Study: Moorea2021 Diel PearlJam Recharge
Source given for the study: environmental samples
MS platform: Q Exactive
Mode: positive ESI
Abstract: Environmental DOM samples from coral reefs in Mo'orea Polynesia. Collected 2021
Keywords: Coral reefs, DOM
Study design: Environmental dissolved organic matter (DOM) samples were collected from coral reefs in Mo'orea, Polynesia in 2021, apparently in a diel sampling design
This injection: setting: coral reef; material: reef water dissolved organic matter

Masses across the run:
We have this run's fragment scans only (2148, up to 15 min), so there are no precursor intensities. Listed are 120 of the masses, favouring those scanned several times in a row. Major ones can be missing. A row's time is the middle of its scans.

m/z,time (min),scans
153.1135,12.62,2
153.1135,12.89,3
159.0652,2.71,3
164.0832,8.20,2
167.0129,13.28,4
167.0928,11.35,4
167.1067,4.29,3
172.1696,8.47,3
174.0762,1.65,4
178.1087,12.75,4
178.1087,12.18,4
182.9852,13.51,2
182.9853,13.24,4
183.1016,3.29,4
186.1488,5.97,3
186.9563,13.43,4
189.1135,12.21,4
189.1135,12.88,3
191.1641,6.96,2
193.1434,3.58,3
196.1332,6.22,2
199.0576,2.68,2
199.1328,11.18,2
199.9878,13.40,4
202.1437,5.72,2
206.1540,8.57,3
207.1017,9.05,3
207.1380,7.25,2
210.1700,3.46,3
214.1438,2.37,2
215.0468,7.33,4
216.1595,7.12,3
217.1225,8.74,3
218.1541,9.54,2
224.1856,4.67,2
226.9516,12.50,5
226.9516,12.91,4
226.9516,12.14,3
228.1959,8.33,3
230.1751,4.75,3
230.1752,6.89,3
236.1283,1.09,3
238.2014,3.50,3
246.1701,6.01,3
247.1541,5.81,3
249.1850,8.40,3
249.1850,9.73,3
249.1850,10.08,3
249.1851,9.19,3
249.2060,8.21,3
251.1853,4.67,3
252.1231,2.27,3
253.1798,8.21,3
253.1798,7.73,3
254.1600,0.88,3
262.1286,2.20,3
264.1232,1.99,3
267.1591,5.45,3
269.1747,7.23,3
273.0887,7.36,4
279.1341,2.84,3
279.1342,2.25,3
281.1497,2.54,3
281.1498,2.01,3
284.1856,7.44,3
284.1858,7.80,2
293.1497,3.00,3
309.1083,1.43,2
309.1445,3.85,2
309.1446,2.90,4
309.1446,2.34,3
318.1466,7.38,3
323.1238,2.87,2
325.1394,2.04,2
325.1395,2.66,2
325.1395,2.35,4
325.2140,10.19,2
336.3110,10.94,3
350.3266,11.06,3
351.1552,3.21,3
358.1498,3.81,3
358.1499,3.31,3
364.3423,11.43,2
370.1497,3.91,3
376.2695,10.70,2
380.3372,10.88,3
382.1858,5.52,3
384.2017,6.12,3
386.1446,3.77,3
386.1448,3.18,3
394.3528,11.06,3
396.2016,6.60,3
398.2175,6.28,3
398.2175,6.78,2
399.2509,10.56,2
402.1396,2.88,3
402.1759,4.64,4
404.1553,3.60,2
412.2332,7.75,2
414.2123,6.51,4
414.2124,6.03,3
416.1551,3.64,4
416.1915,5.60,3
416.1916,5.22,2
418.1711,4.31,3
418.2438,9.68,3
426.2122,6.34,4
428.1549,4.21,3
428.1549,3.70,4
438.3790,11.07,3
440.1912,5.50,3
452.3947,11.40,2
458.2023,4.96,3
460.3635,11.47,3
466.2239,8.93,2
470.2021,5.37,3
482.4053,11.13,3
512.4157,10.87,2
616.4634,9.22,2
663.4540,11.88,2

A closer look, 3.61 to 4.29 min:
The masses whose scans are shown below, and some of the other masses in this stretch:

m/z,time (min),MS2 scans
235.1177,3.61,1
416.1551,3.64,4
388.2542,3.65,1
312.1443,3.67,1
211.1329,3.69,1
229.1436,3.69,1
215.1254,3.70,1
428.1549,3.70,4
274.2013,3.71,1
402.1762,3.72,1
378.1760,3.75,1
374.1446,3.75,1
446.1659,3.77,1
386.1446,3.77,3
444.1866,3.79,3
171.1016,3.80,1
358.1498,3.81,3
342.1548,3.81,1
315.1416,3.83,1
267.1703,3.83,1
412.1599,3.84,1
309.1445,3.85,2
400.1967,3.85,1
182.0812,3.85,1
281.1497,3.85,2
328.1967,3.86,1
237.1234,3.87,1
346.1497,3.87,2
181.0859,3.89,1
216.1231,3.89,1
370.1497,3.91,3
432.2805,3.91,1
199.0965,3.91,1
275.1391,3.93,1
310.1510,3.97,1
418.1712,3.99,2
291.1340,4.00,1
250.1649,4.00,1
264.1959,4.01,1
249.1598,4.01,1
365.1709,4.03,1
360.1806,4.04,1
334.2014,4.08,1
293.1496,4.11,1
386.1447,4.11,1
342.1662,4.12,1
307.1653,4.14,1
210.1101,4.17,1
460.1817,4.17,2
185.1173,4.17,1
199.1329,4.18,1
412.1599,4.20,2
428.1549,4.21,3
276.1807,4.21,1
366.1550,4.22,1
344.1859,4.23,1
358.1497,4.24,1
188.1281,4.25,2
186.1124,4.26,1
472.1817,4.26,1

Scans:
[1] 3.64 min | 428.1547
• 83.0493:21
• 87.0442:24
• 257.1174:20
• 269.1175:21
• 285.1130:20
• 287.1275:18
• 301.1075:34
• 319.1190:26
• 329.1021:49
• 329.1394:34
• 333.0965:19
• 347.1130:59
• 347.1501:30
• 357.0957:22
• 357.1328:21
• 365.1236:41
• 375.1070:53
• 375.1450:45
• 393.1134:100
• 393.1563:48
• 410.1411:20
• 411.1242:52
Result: C19H26NO10+; most likely C19H22O10 as [M+NH4]+. No structure assigned. (p = 0.89).
Peak formulas, by exact mass: 83.0493 = C5H7O+; 87.0442 = C4H7O2+; 257.1174 = C16H17O3+; 269.1175 = C17H17O3+; 285.1130 = C17H17O4+; 287.1275 = C17H19O4+; 301.1075 = C17H17O5+; 329.1021 = C18H17O6+; 333.0965 = C17H17O7+; 347.1130 = C18H19O7+; 365.1236 = C18H21O8+ (loss of CH5NO2); 375.1070 = C19H19O8+ (loss of 2 H2O + NH3)

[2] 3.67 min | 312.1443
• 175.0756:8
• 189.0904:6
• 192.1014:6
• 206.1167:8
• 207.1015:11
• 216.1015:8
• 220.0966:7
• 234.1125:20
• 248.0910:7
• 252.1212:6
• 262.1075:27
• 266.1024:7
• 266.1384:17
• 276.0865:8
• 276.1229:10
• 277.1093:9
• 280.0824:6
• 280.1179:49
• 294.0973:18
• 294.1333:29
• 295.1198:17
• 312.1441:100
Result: C15H22NO6+; most likely C15H21NO6 as [M+H]+. No structure assigned. (p = 0.78).
Peak formulas, by exact mass: 175.0756 = C11H11O2+; 189.0904 = C12H13O2+; 192.1014 = C11H14NO2+; 207.1015 = C12H15O3+; 216.1015 = C13H14NO2+; 220.0966 = C12H14NO3+ (loss of C3H8O3); 234.1125 = C13H16NO3+ (loss of C2H6O3); 248.0910 = C13H14NO4+; 262.1075 = C14H16NO4+; 266.1024 = C13H16NO5+ (loss of C2H6O); 266.1384 = C14H20NO4+ (loss of CH2O2); 276.1229 = C15H18NO4+ (loss of 2 H2O); 280.1179 = C14H18NO5+ (loss of CH4O); 294.1333 = C15H20NO5+ (loss of H2O); 312.1441 = C15H22NO6+ precursor

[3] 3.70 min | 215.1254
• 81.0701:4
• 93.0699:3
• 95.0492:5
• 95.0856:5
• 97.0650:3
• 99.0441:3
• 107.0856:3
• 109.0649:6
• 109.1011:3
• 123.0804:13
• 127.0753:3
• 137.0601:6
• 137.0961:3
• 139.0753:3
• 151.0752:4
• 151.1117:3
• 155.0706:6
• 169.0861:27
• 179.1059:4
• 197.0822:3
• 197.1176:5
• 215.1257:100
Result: Tentative composition C9H20NaO4+. Another ion of the same compound would help confirm this.

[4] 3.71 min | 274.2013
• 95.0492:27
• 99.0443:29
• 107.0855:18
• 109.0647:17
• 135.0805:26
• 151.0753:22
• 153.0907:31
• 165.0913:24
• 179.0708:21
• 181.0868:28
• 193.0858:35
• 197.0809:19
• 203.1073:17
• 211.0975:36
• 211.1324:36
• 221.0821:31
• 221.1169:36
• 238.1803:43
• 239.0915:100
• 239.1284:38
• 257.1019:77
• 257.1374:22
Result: Ion formula C14H28NO4+; adduct and structure open. A better scan would help confirm this.

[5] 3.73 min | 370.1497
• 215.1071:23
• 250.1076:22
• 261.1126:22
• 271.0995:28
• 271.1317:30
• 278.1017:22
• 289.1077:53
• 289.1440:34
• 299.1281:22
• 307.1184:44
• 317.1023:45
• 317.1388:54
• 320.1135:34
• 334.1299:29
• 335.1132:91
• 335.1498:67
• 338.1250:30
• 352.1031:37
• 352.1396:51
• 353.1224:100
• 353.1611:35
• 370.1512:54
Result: Ion formula C17H24NO8+; adduct and structure open. (p = 0.99).
Peak formulas, by exact mass: 215.1071 = C14H15O2+; 250.1076 = C13H16NO4+; 261.1126 = C15H17O4+; 278.1017 = C14H16NO5+ (loss of C3H8O3); 289.1077 = C16H17O5+; 307.1184 = C16H19O6+ (loss of CH5NO2); 317.1023 = C17H17O6+ (loss of 2 H2O + NH3); 320.1135 = C16H18NO6+; 335.1132 = C17H19O7+ (loss of H2O + NH3); 352.1396 = C17H22NO7+ (loss of H2O); 353.1224 = C17H21O8+ (loss of NH3); 370.1512 = C17H24NO8+ precursor

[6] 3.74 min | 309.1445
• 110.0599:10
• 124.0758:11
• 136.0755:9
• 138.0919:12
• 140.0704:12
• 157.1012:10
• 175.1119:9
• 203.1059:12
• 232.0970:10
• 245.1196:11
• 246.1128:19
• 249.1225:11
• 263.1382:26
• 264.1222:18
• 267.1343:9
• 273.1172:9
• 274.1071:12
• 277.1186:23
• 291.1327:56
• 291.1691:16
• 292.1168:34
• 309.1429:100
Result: Ion formula C15H21N2O5+; adduct and structure open. (p = 0.99).
Peak formulas, by exact mass: 110.0599 = C6H8NO+; 124.0758 = C7H10NO+; 136.0755 = C8H10NO+; 138.0919 = C8H12NO+; 140.0704 = C7H10NO2+; 157.1012 = C12H13+; 175.1119 = C12H15O+; 203.1059 = C13H15O2+; 232.0970 = C13H14NO3+ (loss of C2H7NO2); 246.1128 = C14H16NO3+ (loss of CH5NO2); 267.1343 = C13H19N2O4+ (loss of C2H2O); 274.1071 = C15H16NO4+ (loss of H2O + NH3); 277.1186 = C14H17N2O4+ (loss of CH4O); 309.1429 = C15H21N2O5+ precursor

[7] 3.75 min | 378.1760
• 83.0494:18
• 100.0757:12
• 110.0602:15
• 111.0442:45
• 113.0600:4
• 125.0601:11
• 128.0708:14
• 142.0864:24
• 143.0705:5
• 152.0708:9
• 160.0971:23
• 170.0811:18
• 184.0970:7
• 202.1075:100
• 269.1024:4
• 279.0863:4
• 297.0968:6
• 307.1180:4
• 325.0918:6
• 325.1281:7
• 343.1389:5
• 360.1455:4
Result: Tentative composition C16H28NO9+. (p = 0.75).
Peak formulas, by exact mass: 83.0494 = C5H7O+; 100.0757 = C5H10NO+; 110.0602 = C6H8NO+; 111.0442 = C6H7O2+; 113.0600 = C6H9O2+; 125.0601 = C7H9O2+; 128.0708 = C6H10NO2+; 142.0864 = C7H12NO2+; 143.0705 = C7H11O3+; 152.0708 = C8H10NO2+; 160.0971 = C7H14NO3+; 170.0811 = C8H12NO3+; 184.0970 = C9H14NO3+; 202.1075 = C9H16NO4+; 269.1024 = C13H17O6+; 279.0863 = C14H15O6+; 297.0968 = C14H17O7+; 307.1180 = C16H19O6+; 325.1281 = C16H21O7+ (loss of 2 H2O + NH3); 343.1389 = C16H23O8+ (loss of H2O + NH3)

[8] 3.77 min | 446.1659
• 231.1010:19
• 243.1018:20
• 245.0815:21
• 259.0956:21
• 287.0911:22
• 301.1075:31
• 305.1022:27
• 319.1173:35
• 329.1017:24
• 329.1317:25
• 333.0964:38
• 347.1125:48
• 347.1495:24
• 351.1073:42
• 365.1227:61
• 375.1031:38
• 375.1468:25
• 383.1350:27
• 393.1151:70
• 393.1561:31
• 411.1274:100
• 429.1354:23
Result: Ion formula C19H28NO11+; adduct and structure open. (p = 0.95).
Peak formulas, by exact mass: 231.1010 = C14H15O3+; 243.1018 = C15H15O3+; 245.0815 = C14H13O4+; 287.0911 = C16H15O5+; 301.1075 = C17H17O5+; 305.1022 = C16H17O6+; 319.1173 = C17H19O6+; 329.1017 = C18H17O6+; 333.0964 = C17H17O7+; 347.1125 = C18H19O7+; 351.1073 = C17H19O8+; 365.1227 = C18H21O8+; 383.1350 = C18H23O9+ (loss of CH5NO2)

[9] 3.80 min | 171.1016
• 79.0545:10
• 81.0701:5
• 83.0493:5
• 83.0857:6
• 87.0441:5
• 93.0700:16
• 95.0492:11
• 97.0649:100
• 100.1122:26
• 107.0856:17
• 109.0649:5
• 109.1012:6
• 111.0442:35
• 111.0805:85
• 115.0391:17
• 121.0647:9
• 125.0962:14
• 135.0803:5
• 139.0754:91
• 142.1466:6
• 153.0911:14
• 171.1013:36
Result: C9H15O3+; most likely C9H14O3 as [M+H]+. No structure assigned. (p = 0.78).
Peak formulas, by exact mass: 79.0545 = C6H7+ (loss of C3H8O3); 81.0701 = C6H9+ (loss of C3H6O3); 83.0493 = C5H7O+ (loss of C4H8O2); 83.0857 = C6H11+ (loss of C3H4O3); 87.0441 = C4H7O2+ (loss of C5H8O); 93.0700 = C7H9+ (loss of C2H6O3); 95.0492 = C6H7O+ (loss of C3H8O2); 97.0649 = C6H9O+ (loss of C3H6O2); 107.0856 = C8H11+ (loss of CH2O2 + H2O); 109.0649 = C7H9O+ (loss of C2H6O2); 109.1012 = C8H13+ (loss of CH2O3); 111.0442 = C6H7O2+ (loss of C3H8O); 111.0805 = C7H11O+ (loss of C2H4O2); 115.0391 = C5H7O3+ (loss of C4H8); 121.0647 = C8H9O+; 125.0962 = C8H13O+ (loss of CH2O2); 135.0803 = C9H11O+ (loss of 2 H2O); 139.0754 = C8H11O2+ (loss of CH4O); 153.0911 = C9H13O2+ (loss of H2O); 171.1013 = C9H15O3+ precursor

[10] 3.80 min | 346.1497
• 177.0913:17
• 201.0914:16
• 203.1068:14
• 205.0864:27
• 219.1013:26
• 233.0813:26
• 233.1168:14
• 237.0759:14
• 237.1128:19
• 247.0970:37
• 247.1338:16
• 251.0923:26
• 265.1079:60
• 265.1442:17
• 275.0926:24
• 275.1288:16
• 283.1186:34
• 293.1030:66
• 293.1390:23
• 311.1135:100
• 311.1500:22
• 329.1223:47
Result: C15H24NO8+; most likely C15H20O8 as [M+NH4]+. No structure assigned. (p = 0.98).
Peak formulas, by exact mass: 177.0913 = C11H13O2+; 201.0914 = C13H13O2+; 203.1068 = C13H15O2+; 205.0864 = C12H13O3+; 219.1013 = C13H15O3+; 233.0813 = C13H13O4+; 233.1168 = C14H17O3+; 237.0759 = C12H13O5+; 237.1128 = C13H17O4+; 247.0970 = C14H15O4+; 251.0923 = C13H15O5+; 265.1079 = C14H17O5+; 275.0926 = C15H15O5+; 283.1186 = C14H19O6+ (loss of CH5NO2); 293.1030 = C15H17O6+ (loss of 2 H2O + NH3); 311.1135 = C15H19O7+ (loss of H2O + NH3)

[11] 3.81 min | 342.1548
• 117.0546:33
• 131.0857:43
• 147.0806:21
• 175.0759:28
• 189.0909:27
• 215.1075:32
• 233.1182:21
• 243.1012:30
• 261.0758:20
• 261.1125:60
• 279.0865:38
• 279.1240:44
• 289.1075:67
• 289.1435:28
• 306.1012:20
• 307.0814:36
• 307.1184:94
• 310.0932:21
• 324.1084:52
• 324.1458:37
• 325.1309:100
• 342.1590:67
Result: Precursor loses H2O + NH3 to 307.1184. Small ions: 131.0857 C10H11+, 117.0546 C5H9O3+.

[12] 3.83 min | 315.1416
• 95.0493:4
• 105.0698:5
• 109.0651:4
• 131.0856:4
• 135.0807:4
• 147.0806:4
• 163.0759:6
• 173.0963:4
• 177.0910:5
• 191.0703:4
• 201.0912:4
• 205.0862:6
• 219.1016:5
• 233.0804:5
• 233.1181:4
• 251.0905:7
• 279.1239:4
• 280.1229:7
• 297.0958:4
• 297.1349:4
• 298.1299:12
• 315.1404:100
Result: Small ions: 135.0807 C9H11O+, 131.0856 C10H11+, 109.0651 C7H9O+, 105.0698 C8H9+, 95.0493 C6H7O+.

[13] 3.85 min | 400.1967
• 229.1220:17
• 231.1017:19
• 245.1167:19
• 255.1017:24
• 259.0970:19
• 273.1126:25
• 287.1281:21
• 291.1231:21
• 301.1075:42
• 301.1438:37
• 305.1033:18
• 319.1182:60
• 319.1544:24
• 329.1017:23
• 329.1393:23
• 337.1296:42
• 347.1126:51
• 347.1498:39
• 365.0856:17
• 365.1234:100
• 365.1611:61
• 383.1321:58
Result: C19H30NO8+; most likely C19H26O8 as [M+NH4]+. No structure assigned. (p = 0.94).
Peak formulas, by exact mass: 255.1017 = C16H15O3+; 273.1126 = C16H17O4+; 287.1281 = C17H19O4+; 291.1231 = C16H19O5+; 301.1075 = C17H17O5+; 301.1438 = C18H21O4+; 319.1182 = C17H19O6+; 319.1544 = C18H23O5+; 329.1393 = C19H21O5+; 347.1498 = C19H23O6+ (loss of 2 H2O + NH3)

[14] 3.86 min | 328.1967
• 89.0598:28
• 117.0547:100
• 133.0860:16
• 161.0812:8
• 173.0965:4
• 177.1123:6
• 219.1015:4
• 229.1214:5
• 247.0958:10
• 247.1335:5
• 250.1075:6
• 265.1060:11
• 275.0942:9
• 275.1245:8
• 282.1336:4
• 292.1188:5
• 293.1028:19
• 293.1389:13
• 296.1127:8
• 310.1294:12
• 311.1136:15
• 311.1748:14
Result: [M+NH4]+ of C13H26O8; a weak lead is COC(=O)COCCOCCOCCOCCOCCO or something close to it. (p = 0.52).
Chance of each structure for C13H26O8 [M+NH4]+: 0.24 COC(=O)COCCOCCOCCOCCOCCO; 0.76 not listed
Peak formulas, by exact mass: 89.0598 = C4H9O2+; 117.0547 = C5H9O3+; 133.0860 = C6H13O3+; 161.0812 = C7H13O4+; 173.0965 = C12H13O+; 177.1123 = C8H17O4+

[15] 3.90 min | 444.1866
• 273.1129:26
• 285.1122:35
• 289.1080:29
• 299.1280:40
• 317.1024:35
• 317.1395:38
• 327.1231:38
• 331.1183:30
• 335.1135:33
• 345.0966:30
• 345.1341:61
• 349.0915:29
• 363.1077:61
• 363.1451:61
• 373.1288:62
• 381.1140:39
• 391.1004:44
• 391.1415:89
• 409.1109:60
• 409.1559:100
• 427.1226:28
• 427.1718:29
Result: Ion formula C20H30NO10+; adduct and structure open. (p = 1.00).
Peak formulas, by exact mass: 285.1122 = C17H17O4+; 299.1280 = C18H19O4+; 317.1024 = C17H17O6+; 317.1395 = C18H21O5+; 327.1231 = C19H19O5+; 331.1183 = C18H19O6+; 335.1135 = C17H19O7+; 345.0966 = C18H17O7+; 345.1341 = C19H21O6+; 349.0915 = C17H17O8+; 363.1077 = C18H19O8+; 363.1451 = C19H23O7+; 373.1288 = C20H21O7+

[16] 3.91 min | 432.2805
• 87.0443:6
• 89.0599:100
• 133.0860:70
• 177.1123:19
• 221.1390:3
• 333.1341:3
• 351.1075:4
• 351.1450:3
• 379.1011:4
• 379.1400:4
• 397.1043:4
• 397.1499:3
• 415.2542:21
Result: Likely Nonaethylene glycol, OCCOCCOCCOCCOCCOCCOCCOCCOCCO (C18H38O10, [M+NH4]+). (p = 0.86). Class: Organooxygen compounds.
Chance of each structure for C18H38O10 [M+NH4]+: 0.86 Nonaethylene glycol, OCCOCCOCCOCCOCCOCCOCCOCCOCCO; 0.14 not listed
Peak formulas, by exact mass: 87.0443 = C4H7O2+; 89.0599 = C4H9O2+; 133.0860 = C6H13O3+; 177.1123 = C8H17O4+; 415.2542 = C18H39O10+ (loss of NH3)

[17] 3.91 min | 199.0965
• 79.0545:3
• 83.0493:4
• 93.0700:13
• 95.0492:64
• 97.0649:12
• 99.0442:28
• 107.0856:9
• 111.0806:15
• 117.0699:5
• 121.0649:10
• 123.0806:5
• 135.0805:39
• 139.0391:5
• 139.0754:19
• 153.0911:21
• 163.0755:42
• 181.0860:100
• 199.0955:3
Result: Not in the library, but it fragments like Loliolide (CC1(C)CC(O)CC2(C)OC(=O)C=C12) offset by +1.9793 = +O -CH2. 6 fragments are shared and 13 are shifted. Ion C10H15O4+, neutral C10H14O4. Treat the relationship as a lead only.
Peak formulas, by exact mass: 79.0545 = C6H7+; 83.0493 = C5H7O+; 93.0700 = C7H9+; 95.0492 = C6H7O+; 97.0649 = C6H9O+; 99.0442 = C5H7O2+; 107.0856 = C8H11+ (loss of C2H4O4); 111.0806 = C7H11O+ (loss of C3H4O3); 121.0649 = C8H9O+ (loss of C2H6O3); 123.0806 = C8H11O+ (loss of C2H4O3); 135.0805 = C9H11O+ (loss of CH2O2 + H2O); 139.0391 = C7H7O3+ (loss of C3H8O); 139.0754 = C8H11O2+ (loss of C2H4O2); 153.0911 = C9H13O2+ (loss of CH2O2); 163.0755 = C10H11O2+ (loss of 2 H2O); 181.0860 = C10H13O3+ (loss of H2O); 199.0955 = C10H15O4+ precursor

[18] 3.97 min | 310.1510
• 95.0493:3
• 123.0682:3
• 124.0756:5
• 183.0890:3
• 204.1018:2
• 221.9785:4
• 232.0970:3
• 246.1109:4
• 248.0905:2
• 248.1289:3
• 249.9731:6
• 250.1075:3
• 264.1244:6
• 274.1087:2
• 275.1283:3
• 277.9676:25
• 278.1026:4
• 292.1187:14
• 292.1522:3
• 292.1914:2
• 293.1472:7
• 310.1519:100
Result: Small ions: 124.0756 C7H10NO+, 95.0493 C6H7O+.

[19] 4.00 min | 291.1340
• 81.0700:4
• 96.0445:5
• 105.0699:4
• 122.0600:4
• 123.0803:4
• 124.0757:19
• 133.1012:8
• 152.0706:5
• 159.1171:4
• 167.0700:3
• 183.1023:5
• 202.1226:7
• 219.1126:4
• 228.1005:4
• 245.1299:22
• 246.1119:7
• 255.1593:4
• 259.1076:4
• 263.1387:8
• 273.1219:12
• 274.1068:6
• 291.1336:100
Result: Ion formula C15H19N2O4+; adduct and structure open. (p = 0.99).
Peak formulas, by exact mass: 81.0700 = C6H9+; 96.0445 = C5H6NO+; 105.0699 = C8H9+; 122.0600 = C7H8NO+; 123.0803 = C8H11O+; 124.0757 = C7H10NO+; 133.1012 = C10H13+; 152.0706 = C8H10NO2+; 159.1171 = C12H15+; 167.0700 = C9H11O3+; 183.1023 = C10H15O3+; 202.1226 = C13H16NO+ (loss of C2H3NO3); 219.1126 = C12H15N2O2+ (loss of C3H4O2); 246.1119 = C14H16NO3+ (loss of CH3NO); 259.1076 = C14H15N2O3+ (loss of CH4O); 263.1387 = C14H19N2O3+ (loss of CO); 274.1068 = C15H16NO4+ (loss of NH3); 291.1336 = C15H19N2O4+ precursor

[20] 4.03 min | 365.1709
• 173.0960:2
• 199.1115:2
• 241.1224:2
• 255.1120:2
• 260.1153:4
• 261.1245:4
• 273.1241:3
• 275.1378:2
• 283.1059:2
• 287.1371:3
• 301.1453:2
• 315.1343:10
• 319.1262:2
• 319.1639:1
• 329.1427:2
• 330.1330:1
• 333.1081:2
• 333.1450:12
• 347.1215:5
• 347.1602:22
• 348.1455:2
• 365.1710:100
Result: C18H25N2O6+; most likely C18H24N2O6 as [M+H]+. No structure assigned. (p = 0.83).
Peak formulas, by exact mass: 173.0960 = C12H13O+; 199.1115 = C14H15O+; 241.1224 = C16H17O2+; 255.1120 = C15H15N2O2+; 260.1153 = C14H16N2O3+•; 261.1245 = C14H17N2O3+; 273.1241 = C15H17N2O3+ (loss of C3H8O3); 283.1059 = C13H17NO6+•; 287.1371 = C13H21NO6+•; 315.1343 = C17H19N2O4+; 330.1330 = C18H20NO5+ (loss of H2O + NH3); 333.1450 = C17H21N2O5+ (loss of CH4O); 347.1602 = C18H23N2O5+ (loss of H2O); 365.1710 = C18H25N2O6+ precursor

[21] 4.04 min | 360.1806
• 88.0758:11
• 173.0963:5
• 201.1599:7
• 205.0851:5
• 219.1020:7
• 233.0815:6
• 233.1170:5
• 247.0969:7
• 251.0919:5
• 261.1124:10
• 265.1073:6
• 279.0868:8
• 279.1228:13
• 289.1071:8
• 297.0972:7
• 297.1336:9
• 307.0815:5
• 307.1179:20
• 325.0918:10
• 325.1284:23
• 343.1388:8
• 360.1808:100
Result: Small ions: 88.0758 C4H10NO+.

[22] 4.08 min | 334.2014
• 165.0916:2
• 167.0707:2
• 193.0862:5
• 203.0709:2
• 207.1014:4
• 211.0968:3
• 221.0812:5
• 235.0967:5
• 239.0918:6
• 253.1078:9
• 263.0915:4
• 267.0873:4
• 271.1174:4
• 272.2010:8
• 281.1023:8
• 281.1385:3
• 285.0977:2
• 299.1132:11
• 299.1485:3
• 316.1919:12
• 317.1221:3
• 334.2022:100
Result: C19H28NO4+; most likely C19H27NO4 as [M+H]+. No structure assigned. (p = 0.75).
Peak formulas, by exact mass: 165.0916 = C10H13O2+; 167.0707 = C9H11O3+; 193.0862 = C11H13O3+; 203.0709 = C12H11O3+; 207.1014 = C12H15O3+; 211.0968 = C11H15O4+; 221.0812 = C12H13O4+; 235.0967 = C13H15O4+ (loss of C6H13N); 272.2010 = C18H26NO+ (loss of CH2O3); 316.1919 = C19H26NO3+ (loss of H2O); 334.2022 = C19H28NO4+ precursor

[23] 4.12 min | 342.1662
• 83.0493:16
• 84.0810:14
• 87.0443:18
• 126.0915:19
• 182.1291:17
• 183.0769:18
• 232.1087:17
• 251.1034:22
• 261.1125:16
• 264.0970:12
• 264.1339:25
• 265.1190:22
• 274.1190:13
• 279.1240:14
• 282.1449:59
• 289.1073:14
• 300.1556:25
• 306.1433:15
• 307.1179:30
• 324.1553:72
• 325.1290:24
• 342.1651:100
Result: C15H24N3O6+; most likely C15H23N3O6 as [M+H]+. No structure assigned. (p = 0.94).
Peak formulas, by exact mass: 83.0493 = C5H7O+; 84.0810 = C5H10N+; 87.0443 = C4H7O2+; 126.0915 = C7H12NO+; 182.1291 = C9H16N3O+; 183.0769 = C8H11N2O3+; 232.1087 = C12H14N3O2+; 251.1034 = C12H15N2O4+ (loss of C3H9NO2); 264.1339 = C13H18N3O3+ (loss of C2H6O3); 265.1190 = C13H17N2O4+ (loss of C2H7NO2); 274.1190 = C14H16N3O3+; 282.1449 = C13H20N3O4+ (loss of C2H4O2); 300.1556 = C13H22N3O5+ (loss of C2H2O); 324.1553 = C15H22N3O5+ (loss of H2O); 342.1651 = C15H24N3O6+ precursor

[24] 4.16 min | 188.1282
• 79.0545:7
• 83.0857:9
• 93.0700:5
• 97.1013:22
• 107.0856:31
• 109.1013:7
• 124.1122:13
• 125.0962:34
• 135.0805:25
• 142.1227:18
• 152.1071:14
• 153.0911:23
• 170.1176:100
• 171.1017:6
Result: [M+H]+ of C9H17NO3; best candidate, uncertain: 9-amino-9-oxononanoic acid, NC(=O)CCCCCCCC(=O)O. (p = 0.53).
Chance of each structure for C9H17NO3 [M+H]+: 0.53 9-amino-9-oxononanoic acid, NC(=O)CCCCCCCC(=O)O; 0.07 8-amino-7-oxononanoic acid, CC(N)C(=O)CCCCCC(=O)O; 0.05 8-amino-2-methyl-8-oxooctanoic acid, CC(CCCCCC(N)=O)C(=O)O; 0.35 not listed
Peak formulas, by exact mass: 79.0545 = C6H7+; 83.0857 = C6H11+; 93.0700 = C7H9+; 97.1013 = C7H13+ (loss of C2H5NO3); 107.0856 = C8H11+; 109.1013 = C8H13+ (loss of CH5NO3); 124.1122 = C8H14N+ (loss of CH2O2 + H2O); 125.0962 = C8H13O+ (loss of CH5NO2); 135.0805 = C9H11O+ (loss of 2 H2O + NH3); 142.1227 = C8H16NO+ (loss of CH2O2); 152.1071 = C9H14NO+ (loss of 2 H2O); 153.0911 = C9H13O2+ (loss of H2O + NH3); 170.1176 = C9H16NO2+ (loss of H2O); 171.1017 = C9H15O3+ (loss of NH3)

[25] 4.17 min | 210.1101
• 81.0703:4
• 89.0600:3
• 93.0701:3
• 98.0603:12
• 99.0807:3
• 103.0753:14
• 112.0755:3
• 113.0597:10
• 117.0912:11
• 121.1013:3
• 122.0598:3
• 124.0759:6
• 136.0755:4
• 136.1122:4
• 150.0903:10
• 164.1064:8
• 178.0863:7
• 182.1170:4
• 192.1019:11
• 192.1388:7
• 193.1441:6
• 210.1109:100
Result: Ion formula C9H17NNaO3+; adduct and structure open. Another ion of the same compound would help confirm this. (p = 0.97).
Peak formulas, by exact mass: 81.0703 = C6H9+; 89.0600 = C4H9O2+; 93.0701 = C7H9+; 98.0603 = C5H8NO+; 99.0807 = C6H11O+; 103.0753 = C5H11O2+; 112.0755 = C6H10NO+ (loss of C3H7NaO2); 113.0597 = C6H9O2+ (loss of C3H8NNaO); 117.0912 = C6H13O2+ (loss of C3H4NNaO); 121.1013 = C9H13+; 122.0598 = C7H8NO+; 124.0759 = C7H10NO+; 136.0755 = C8H10NO+; 136.1122 = C9H14N+; 210.1109 = C9H17NNaO3+ precursor

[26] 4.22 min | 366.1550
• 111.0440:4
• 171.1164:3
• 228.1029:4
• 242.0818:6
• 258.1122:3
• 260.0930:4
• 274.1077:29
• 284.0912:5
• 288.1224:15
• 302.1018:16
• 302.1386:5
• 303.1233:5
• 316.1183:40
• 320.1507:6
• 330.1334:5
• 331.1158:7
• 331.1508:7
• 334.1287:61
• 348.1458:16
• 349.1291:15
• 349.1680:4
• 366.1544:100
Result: Ion formula C18H24NO7+; adduct and structure open. (p = 1.00).
Peak formulas, by exact mass: 111.0440 = C6H7O2+; 171.1164 = C13H15+; 228.1029 = C14H14NO2+; 258.1122 = C15H16NO3+; 274.1077 = C15H16NO4+ (loss of C3H8O3); 284.0912 = C16H14NO4+; 288.1224 = C16H18NO4+ (loss of C2H6O3); 302.1018 = C16H16NO5+; 302.1386 = C17H20NO4+ (loss of CH2O2 + H2O); 303.1233 = C17H19O5+ (loss of CH5NO2); 316.1183 = C17H18NO5+; 330.1334 = C18H20NO5+ (loss of 2 H2O); 334.1287 = C17H20NO6+ (loss of CH4O); 349.1291 = C18H21O7+ (loss of NH3); 366.1544 = C18H24NO7+ precursor

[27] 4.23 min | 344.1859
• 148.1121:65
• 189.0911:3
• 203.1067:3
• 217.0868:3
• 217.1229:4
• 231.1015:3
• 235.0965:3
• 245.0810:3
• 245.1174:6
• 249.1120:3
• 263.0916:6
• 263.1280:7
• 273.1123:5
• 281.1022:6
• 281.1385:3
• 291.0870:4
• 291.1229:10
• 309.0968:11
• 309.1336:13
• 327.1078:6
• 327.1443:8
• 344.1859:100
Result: Tentative composition C20H26NO4+. (p = 0.85).
Peak formulas, by exact mass: 148.1121 = C10H14N+; 189.0911 = C12H13O2+; 203.1067 = C13H15O2+; 217.0868 = C13H13O3+; 217.1229 = C14H17O2+; 231.1015 = C14H15O3+; 235.0965 = C13H15O4+; 245.0810 = C14H13O4+ (loss of C6H13N); 245.1174 = C15H17O3+ (loss of C5H9NO); 249.1120 = C14H17O4+ (loss of C6H9N); 263.1280 = C15H19O4+ (loss of C5H7N); 273.1123 = C16H17O4+ (loss of C4H9N); 344.1859 = C20H26NO4+ precursor

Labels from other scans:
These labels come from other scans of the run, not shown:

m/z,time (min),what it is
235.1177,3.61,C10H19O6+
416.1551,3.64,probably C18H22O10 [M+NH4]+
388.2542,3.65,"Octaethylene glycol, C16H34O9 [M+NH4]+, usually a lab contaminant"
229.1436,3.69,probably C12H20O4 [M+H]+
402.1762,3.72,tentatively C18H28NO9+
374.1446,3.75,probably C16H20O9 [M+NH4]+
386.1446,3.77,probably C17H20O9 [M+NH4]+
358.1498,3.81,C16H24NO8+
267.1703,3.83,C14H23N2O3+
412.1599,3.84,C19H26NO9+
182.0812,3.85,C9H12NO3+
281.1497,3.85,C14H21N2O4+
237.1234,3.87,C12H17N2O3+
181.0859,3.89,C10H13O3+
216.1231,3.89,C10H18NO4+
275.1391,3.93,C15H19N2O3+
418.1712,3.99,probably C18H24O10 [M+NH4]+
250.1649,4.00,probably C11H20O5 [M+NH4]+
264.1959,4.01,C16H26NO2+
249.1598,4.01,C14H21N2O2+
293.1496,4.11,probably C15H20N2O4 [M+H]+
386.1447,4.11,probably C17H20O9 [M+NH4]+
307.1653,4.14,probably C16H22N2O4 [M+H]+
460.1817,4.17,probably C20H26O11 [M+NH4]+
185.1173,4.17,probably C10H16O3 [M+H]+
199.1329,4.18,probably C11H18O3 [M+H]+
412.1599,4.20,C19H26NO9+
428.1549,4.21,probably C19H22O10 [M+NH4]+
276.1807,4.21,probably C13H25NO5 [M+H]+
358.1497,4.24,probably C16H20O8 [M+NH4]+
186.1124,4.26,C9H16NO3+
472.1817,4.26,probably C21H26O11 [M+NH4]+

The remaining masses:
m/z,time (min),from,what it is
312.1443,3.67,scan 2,probably C15H21NO6 [M+H]+
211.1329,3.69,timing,probably [M+H-H2O]+ of the molecule that gives 229.1436 (C12H20O4)
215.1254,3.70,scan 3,tentatively C9H20NaO4+
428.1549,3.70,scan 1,probably C19H22O10 [M+NH4]+
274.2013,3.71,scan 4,probably C14H28NO4+
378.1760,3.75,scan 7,tentatively C16H28NO9+
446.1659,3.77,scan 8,C19H28NO11+
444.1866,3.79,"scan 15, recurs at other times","C20H30NO10+ (perhaps background, or a peak's tail)"
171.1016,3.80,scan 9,probably C9H14O3 [M+H]+
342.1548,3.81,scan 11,unknown
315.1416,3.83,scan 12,unknown
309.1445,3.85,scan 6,C15H21N2O5+
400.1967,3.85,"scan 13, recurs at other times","probably C19H26O8 [M+NH4]+ (perhaps background, or a peak's tail)"
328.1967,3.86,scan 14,"tentatively COC(=O)COCCOCCOCCOCCOCCO or an isomer, C13H26O8 [M+NH4]+, usually a lab contaminant"
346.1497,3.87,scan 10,probably C15H20O8 [M+NH4]+
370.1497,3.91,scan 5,C17H24NO8+
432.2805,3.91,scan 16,"likely Nonaethylene glycol, C18H38O10 [M+NH4]+, usually a lab contaminant"
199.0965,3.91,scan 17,C10H15O4+
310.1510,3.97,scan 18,unknown
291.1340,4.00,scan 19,C15H19N2O4+
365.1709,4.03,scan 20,probably C18H24N2O6 [M+H]+
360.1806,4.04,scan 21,unknown
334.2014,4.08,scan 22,probably C19H27NO4 [M+H]+
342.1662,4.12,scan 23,probably C15H23N3O6 [M+H]+
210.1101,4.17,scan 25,probably C9H17NNaO3+
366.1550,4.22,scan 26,C18H24NO7+
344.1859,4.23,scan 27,tentatively C20H26NO4+
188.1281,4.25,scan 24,"tentatively 9-amino-9-oxononanoic acid, C9H17NO3 [M+H]+"

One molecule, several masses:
- At 3.69 min, 2 masses probably come from one molecule, C12H20O4: 229.1436 [M+H]+ and 211.1329 [M+H-H2O]+.